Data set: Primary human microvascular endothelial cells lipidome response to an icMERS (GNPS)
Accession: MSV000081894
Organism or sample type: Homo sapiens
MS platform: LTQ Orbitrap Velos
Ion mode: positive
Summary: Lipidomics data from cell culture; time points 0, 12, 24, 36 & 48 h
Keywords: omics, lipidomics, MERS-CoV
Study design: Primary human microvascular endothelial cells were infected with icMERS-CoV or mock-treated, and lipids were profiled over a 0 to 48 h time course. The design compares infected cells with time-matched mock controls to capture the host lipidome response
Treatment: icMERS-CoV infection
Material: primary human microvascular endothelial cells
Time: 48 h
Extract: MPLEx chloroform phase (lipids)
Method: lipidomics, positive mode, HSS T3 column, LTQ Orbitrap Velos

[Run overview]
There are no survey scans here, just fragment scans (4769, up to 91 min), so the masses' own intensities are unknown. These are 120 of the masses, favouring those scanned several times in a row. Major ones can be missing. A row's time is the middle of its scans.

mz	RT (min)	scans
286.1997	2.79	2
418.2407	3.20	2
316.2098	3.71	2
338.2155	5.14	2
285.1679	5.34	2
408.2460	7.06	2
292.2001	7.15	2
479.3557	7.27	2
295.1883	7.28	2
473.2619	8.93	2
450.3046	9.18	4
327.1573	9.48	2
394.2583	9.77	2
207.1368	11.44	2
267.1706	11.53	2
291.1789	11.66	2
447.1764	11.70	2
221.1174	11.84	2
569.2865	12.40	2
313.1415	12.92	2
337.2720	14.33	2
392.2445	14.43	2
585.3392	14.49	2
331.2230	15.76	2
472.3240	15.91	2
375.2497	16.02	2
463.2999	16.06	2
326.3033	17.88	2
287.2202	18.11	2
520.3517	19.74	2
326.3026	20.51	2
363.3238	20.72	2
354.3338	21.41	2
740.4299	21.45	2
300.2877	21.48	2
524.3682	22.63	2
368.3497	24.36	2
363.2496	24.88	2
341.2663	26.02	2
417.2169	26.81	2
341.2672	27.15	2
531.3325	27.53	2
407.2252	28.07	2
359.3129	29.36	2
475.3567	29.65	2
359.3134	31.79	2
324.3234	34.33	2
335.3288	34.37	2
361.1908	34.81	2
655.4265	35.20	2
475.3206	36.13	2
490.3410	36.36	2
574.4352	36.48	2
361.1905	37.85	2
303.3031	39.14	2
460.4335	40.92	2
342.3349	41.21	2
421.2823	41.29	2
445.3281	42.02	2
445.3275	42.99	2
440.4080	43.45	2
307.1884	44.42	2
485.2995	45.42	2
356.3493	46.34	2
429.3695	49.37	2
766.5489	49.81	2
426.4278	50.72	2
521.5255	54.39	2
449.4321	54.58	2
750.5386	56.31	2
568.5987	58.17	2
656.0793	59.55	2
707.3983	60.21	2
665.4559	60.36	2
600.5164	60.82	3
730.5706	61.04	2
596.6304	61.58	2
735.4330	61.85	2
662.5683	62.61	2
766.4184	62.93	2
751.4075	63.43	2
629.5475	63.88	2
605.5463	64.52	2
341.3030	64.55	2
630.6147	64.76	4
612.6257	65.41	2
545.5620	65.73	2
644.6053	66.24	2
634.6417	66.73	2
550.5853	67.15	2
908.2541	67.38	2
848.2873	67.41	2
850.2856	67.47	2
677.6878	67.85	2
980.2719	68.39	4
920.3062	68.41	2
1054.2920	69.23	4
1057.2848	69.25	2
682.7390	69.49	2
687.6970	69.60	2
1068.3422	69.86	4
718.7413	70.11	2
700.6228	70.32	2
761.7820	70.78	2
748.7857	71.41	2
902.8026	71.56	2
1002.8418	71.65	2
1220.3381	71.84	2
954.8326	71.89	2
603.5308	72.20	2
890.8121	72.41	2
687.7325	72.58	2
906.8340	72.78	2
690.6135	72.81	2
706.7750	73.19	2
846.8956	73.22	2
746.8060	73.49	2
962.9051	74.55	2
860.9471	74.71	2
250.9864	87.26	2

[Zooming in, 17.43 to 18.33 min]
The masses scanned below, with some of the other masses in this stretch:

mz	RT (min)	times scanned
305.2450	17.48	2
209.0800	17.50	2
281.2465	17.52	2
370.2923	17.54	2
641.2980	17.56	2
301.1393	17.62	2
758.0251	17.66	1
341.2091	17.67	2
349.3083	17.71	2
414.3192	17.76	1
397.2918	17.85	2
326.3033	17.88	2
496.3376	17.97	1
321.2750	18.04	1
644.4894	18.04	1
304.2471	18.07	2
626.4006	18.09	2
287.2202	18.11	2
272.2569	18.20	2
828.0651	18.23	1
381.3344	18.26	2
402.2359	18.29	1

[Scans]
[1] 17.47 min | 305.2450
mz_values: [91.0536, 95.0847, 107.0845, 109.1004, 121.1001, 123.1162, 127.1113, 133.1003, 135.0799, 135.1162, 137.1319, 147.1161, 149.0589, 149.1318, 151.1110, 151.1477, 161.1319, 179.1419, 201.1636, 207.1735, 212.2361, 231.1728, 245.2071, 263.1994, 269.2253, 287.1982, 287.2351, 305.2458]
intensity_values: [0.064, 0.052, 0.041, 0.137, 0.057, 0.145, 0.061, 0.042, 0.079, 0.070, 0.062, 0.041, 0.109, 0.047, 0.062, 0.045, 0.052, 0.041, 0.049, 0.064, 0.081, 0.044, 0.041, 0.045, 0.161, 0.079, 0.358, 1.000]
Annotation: Likely formula C20H32O2 ([M+H]+, ion C20H33O2+). Confidence 0.88.
Fragment ions:
  91.0536 = C7H7+
  95.0847 = C7H11+
  107.0845 = C8H11+
  109.1004 = C8H13+
  121.1001 = C9H13+
  123.1162 = C9H15+
  127.1113 = C8H15O+
  133.1003 = C10H13+
  135.0799 = C9H11O+
  135.1162 = C10H15+
  137.1319 = C10H17+
  147.1161 = C11H15+
  149.0589 = C9H9O2+
  149.1318 = C11H17+
  151.1110 = C10H15O+
  151.1477 = C11H19+
  161.1319 = C12H17+
  179.1419 = C12H19O+
  201.1636 = C15H21+
  207.1735 = C14H23O+
  231.1728 = C16H23O+
  263.1994 = C17H27O2+
  269.2253 = C20H29+
  287.2351 = C20H31O+
  305.2458 = C20H33O2+ precursor

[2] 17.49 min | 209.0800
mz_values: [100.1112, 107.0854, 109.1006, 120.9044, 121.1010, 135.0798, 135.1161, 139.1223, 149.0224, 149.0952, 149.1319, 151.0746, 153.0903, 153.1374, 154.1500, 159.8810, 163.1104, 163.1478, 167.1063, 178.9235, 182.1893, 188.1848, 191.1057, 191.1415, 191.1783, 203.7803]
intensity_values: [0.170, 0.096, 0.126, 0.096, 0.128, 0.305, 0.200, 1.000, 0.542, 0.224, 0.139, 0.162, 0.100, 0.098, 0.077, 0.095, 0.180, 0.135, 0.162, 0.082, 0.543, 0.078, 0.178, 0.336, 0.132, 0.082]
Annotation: Mass differences fit C2H2O3 to 135.0798. Low-mass fragments fit 149.0952 C10H13O+, 135.0798 C9H11O+, 121.1010 C9H13+, 107.0854 C8H11+. No confident formula. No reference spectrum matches.

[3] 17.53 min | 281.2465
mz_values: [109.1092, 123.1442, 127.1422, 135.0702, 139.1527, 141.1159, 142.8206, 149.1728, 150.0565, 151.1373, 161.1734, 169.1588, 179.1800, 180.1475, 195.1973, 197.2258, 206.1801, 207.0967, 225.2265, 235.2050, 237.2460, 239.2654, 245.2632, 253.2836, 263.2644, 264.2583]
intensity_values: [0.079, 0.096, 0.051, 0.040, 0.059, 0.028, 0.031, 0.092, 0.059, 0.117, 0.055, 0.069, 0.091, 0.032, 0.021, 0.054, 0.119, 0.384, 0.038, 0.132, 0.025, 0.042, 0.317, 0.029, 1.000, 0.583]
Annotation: Ion formula probably C18H33O2+. A better scan would help confirm this. Some main peaks are unassigned, so the spectrum may be mixed.

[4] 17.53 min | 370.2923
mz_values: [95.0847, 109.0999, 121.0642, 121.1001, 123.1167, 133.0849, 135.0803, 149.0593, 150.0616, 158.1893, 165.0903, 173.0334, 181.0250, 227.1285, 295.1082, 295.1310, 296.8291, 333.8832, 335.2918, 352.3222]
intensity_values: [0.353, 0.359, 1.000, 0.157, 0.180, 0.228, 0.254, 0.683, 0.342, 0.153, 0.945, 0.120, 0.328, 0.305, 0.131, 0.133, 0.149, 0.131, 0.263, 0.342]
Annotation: Likely formula C21H36O4 ([M+NH4]+, ion C21H40NO4+). Confidence 0.78.
Fragment ions:
  95.0847 = C7H11+
  109.0999 = C8H13+
  121.0642 = C8H9O+
  121.1001 = C9H13+
  123.1167 = C9H15+
  135.0803 = C9H11O+
  149.0593 = C9H9O2+
  158.1893 = C10H24N+
  165.0903 = C10H13O2+

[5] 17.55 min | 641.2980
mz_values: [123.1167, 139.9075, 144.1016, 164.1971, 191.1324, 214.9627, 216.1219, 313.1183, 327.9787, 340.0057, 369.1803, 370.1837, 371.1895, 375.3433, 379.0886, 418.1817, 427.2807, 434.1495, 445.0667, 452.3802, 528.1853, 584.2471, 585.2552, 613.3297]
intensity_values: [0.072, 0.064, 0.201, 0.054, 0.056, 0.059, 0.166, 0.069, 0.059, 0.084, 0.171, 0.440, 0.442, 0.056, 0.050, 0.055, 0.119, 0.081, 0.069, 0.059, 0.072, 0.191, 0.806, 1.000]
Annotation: Low-mass fragments fit 144.1016 C7H14NO2+, 123.1167 C9H15+. No confident formula. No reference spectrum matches.

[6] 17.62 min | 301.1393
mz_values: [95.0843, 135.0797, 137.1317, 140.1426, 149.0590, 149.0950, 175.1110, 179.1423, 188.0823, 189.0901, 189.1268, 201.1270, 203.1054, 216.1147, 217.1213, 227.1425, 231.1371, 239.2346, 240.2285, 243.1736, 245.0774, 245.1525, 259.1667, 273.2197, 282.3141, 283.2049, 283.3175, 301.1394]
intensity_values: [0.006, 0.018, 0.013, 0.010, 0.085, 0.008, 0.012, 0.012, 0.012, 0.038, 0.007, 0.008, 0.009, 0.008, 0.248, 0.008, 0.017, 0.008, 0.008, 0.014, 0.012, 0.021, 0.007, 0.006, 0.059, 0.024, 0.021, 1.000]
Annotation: Ion formula probably C16H22NaO4+. The call may need more than this one scan. Confidence 0.65.
Ranked candidates for C16H22O4 [M+Na]+:
  0.14 Diisobutyl phthalate, CC(C)COC(=O)c1ccccc1C(=O)OCC(C)C
  0.05 Dibutyl terephthalate, CCCCOC(=O)c1ccc(C(=O)OCCCC)cc1
  0.81 not listed
Fragment ions:
  135.0797 = C9H11O+
  137.1317 = C10H17+
  149.0590 = C9H9O2+
  175.1110 = C12H15O+
  179.1423 = C12H19O+
  189.0901 = C12H13O2+
  217.1213 = C14H17O2+
  231.1371 = C15H19O2+
  245.0774 = C12H14NaO4+
  301.1394 = C16H22NaO4+ precursor

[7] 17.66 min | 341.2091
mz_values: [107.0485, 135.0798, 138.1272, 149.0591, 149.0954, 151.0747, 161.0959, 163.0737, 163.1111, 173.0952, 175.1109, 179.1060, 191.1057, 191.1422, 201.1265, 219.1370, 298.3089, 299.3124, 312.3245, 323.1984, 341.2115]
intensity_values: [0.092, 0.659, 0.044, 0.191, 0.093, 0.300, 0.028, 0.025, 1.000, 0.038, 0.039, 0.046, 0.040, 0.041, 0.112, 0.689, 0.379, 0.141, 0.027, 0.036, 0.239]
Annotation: Ion formula C22H29O3+; adduct and structure open. Confidence 0.99.
Fragment ions:
  107.0485 = C7H7O+
  135.0798 = C9H11O+
  149.0591 = C9H9O2+
  149.0954 = C10H13O+
  151.0747 = C9H11O2+
  163.1111 = C11H15O+
  179.1060 = C11H15O2+
  191.1422 = C13H19O+
  201.1265 = C14H17O+
  219.1370 = C14H19O2+
  341.2115 = C22H29O3+ precursor

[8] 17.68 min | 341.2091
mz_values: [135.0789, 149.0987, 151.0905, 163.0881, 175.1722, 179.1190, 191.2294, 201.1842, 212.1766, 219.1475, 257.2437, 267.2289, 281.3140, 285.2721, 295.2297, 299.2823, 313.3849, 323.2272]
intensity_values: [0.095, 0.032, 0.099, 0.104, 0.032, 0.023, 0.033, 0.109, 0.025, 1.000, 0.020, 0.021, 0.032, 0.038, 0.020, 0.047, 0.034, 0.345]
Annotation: Ion formula C22H29O3+; adduct and structure open. A better scan would help confirm this. Some main peaks are unassigned, so the spectrum may be mixed.

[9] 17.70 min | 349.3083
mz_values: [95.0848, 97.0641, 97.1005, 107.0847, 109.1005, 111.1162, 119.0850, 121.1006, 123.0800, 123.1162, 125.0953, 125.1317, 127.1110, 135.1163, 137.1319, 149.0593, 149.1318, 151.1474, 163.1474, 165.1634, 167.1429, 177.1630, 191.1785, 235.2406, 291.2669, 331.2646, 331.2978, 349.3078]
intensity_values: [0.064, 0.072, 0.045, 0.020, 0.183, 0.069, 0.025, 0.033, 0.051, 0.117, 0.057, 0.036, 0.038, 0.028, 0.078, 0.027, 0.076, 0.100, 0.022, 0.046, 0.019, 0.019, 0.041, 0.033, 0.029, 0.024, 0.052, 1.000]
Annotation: Ion formula C23H41O2+; adduct and structure open. Confidence 0.97.
Fragment ions:
  95.0848 = C7H11+
  97.0641 = C6H9O+
  97.1005 = C7H13+
  107.0847 = C8H11+
  109.1005 = C8H13+
  111.1162 = C8H15+
  119.0850 = C9H11+
  121.1006 = C9H13+
  123.0800 = C8H11O+
  123.1162 = C9H15+
  125.0953 = C8H13O+
  125.1317 = C9H17+
  127.1110 = C8H15O+
  135.1163 = C10H15+
  137.1319 = C10H17+
  149.1318 = C11H17+
  151.1474 = C11H19+
  163.1474 = C12H19+
  165.1634 = C12H21+
  167.1429 = C11H19O+
  177.1630 = C13H21+
  191.1785 = C14H23+
  235.2406 = C17H31+
  291.2669 = C20H35O+
  331.2978 = C23H39O+
  349.3078 = C23H41O2+ precursor

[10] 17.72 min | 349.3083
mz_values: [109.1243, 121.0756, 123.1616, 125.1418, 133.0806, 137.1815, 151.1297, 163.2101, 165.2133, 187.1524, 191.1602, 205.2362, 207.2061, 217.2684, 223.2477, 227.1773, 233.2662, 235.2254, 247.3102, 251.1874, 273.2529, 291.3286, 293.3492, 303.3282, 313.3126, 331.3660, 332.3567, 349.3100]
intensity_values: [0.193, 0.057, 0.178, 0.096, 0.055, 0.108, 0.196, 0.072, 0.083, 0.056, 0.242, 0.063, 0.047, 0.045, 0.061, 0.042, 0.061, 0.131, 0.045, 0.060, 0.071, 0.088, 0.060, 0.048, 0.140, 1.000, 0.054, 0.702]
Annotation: Ion formula C23H41O2+; adduct and structure open. A better scan would help confirm this. Some main peaks are unassigned, so the spectrum may be mixed.

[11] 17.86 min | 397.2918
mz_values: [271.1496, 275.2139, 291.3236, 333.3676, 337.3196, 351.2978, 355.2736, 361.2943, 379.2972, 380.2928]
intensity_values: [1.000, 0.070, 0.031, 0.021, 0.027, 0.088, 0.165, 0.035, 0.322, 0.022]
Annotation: Ion formula C23H41O5+; adduct and structure open. A better scan would help confirm this. Some main peaks are unassigned, so the spectrum may be mixed.

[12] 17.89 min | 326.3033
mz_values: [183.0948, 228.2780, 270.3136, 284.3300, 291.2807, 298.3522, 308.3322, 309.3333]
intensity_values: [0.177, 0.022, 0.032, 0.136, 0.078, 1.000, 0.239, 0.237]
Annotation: Ion formula C20H40NO2+; adduct and structure open. Some main peaks are unassigned, so the spectrum may be mixed.

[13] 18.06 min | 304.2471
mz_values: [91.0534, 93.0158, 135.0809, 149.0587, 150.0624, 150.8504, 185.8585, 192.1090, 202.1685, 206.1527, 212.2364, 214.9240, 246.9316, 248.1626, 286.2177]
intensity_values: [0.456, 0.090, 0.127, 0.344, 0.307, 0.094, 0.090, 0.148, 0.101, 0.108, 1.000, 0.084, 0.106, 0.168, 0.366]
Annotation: Ion formula probably C16H34NO4+. A better scan would help confirm this.

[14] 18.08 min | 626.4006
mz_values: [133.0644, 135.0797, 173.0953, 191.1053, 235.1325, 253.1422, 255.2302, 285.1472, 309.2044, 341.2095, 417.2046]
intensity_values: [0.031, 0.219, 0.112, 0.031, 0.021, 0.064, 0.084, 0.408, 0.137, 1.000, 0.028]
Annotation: Likely formula C37H52O7 ([M+NH4]+, ion C37H56NO7+). Confidence 0.95. Likely class: Benzene and substituted derivatives.
Fragment ions:
  135.0797 = C9H11O+
  173.0953 = C12H13O+
  253.1422 = C14H21O4+
  255.2302 = C16H31O2+
  285.1472 = C18H21O3+
  309.2044 = C18H29O4+
  341.2095 = C22H29O3+

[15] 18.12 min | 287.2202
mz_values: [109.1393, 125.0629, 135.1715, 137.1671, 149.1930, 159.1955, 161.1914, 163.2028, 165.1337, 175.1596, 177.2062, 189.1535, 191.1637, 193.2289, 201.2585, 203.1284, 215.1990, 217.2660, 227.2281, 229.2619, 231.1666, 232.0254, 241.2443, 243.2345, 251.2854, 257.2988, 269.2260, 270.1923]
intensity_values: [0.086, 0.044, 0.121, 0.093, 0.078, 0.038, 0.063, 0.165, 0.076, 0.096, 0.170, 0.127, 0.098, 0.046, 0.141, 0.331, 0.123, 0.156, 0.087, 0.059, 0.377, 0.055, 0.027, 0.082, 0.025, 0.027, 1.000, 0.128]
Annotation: Ion formula C16H31O4+; adduct and structure open. A better scan would help confirm this. Some main peaks are unassigned, so the spectrum may be mixed.

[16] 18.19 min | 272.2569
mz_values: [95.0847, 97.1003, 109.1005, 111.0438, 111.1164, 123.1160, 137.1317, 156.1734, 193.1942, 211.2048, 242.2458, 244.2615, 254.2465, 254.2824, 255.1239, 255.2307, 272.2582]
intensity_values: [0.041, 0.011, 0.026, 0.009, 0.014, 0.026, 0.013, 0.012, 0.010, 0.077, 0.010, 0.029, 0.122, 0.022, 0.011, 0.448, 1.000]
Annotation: Tentative: Myristoyl Ethanolamide (C16H33NO2, [M+H]+), CCCCCCCCCCCCCC(=O)NCCO, or a close isomer. Branching and double-bond position are not determined by this spectrum.
Fragment ions:
  95.0847 = C7H11+
  97.1003 = C7H13+
  109.1005 = C8H13+
  111.1164 = C8H15+
  123.1160 = C9H15+
  211.2048 = C14H27O+
  254.2465 = C16H32NO+
  255.2307 = C16H31O2+
  272.2582 = C16H34NO2+ precursor

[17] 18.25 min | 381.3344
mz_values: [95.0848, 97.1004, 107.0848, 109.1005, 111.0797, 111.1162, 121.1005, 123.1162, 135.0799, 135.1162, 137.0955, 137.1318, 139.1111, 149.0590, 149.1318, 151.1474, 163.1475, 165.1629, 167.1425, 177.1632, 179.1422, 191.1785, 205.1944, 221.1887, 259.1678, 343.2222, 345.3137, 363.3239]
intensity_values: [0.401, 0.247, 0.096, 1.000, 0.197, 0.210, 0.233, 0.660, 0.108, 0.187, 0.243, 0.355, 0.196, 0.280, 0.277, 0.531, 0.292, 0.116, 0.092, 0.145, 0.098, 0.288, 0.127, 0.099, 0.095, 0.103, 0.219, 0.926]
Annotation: Likely formula C24H44O3 ([M+H]+, ion C24H45O3+). Confidence 0.81.
Fragment ions:
  95.0848 = C7H11+
  97.1004 = C7H13+
  107.0848 = C8H11+
  109.1005 = C8H13+
  111.0797 = C7H11O+
  111.1162 = C8H15+
  121.1005 = C9H13+
  123.1162 = C9H15+
  135.0799 = C9H11O+
  135.1162 = C10H15+
  137.0955 = C9H13O+
  137.1318 = C10H17+
  139.1111 = C9H15O+
  149.1318 = C11H17+
  151.1474 = C11H19+
  163.1475 = C12H19+
  165.1629 = C12H21+
  167.1425 = C11H19O+
  177.1632 = C13H21+
  179.1422 = C12H19O+
  191.1785 = C14H23+
  205.1944 = C15H25+
  221.1887 = C15H25O+
  345.3137 = C24H41O+
  363.3239 = C24H43O2+

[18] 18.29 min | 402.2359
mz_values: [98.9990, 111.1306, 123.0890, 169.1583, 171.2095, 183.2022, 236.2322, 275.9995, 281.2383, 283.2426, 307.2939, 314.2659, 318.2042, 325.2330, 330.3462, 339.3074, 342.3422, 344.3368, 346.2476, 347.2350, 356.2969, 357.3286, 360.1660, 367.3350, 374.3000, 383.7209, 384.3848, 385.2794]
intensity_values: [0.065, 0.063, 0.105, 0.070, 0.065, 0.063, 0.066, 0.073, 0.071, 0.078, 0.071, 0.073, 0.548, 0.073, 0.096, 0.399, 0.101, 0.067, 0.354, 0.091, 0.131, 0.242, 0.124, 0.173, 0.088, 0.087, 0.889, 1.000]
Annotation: Low-mass fragments fit 171.2095 C12H27+, 169.1583 C11H21O+. No confident formula. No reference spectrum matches.

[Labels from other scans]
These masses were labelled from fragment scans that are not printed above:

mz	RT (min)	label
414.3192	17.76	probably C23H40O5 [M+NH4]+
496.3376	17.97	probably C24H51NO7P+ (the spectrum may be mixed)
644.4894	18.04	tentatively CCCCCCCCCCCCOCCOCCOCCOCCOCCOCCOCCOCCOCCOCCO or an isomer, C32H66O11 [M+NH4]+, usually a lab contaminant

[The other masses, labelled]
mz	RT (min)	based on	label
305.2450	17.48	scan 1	probably C20H32O2 [M+H]+
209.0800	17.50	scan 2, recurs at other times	unassigned (perhaps background, or a peak's tail)
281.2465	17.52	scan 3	tentatively C18H33O2+ (the spectrum may be mixed)
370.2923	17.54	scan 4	probably C21H36O4 [M+NH4]+
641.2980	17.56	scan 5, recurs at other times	unassigned (perhaps background, or a peak's tail)
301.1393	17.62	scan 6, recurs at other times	tentatively C16H22NaO4+ (perhaps background, or a peak's tail)
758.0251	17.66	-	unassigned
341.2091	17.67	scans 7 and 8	C22H29O3+
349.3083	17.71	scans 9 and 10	C23H41O2+
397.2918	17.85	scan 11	probably C23H41O5+ (the spectrum may be mixed)
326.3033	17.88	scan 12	probably C20H40NO2+ (the spectrum may be mixed)
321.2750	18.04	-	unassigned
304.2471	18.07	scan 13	tentatively C16H34NO4+
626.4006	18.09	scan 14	probably C37H52O7 [M+NH4]+
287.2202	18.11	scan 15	probably C16H31O4+ (the spectrum may be mixed)
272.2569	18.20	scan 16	tentatively Myristoyl Ethanolamide or an isomer, C16H33NO2 [M+H]+
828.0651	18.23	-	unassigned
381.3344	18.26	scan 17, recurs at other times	probably C24H44O3 [M+H]+ (perhaps background, or a peak's tail)
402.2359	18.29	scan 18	unassigned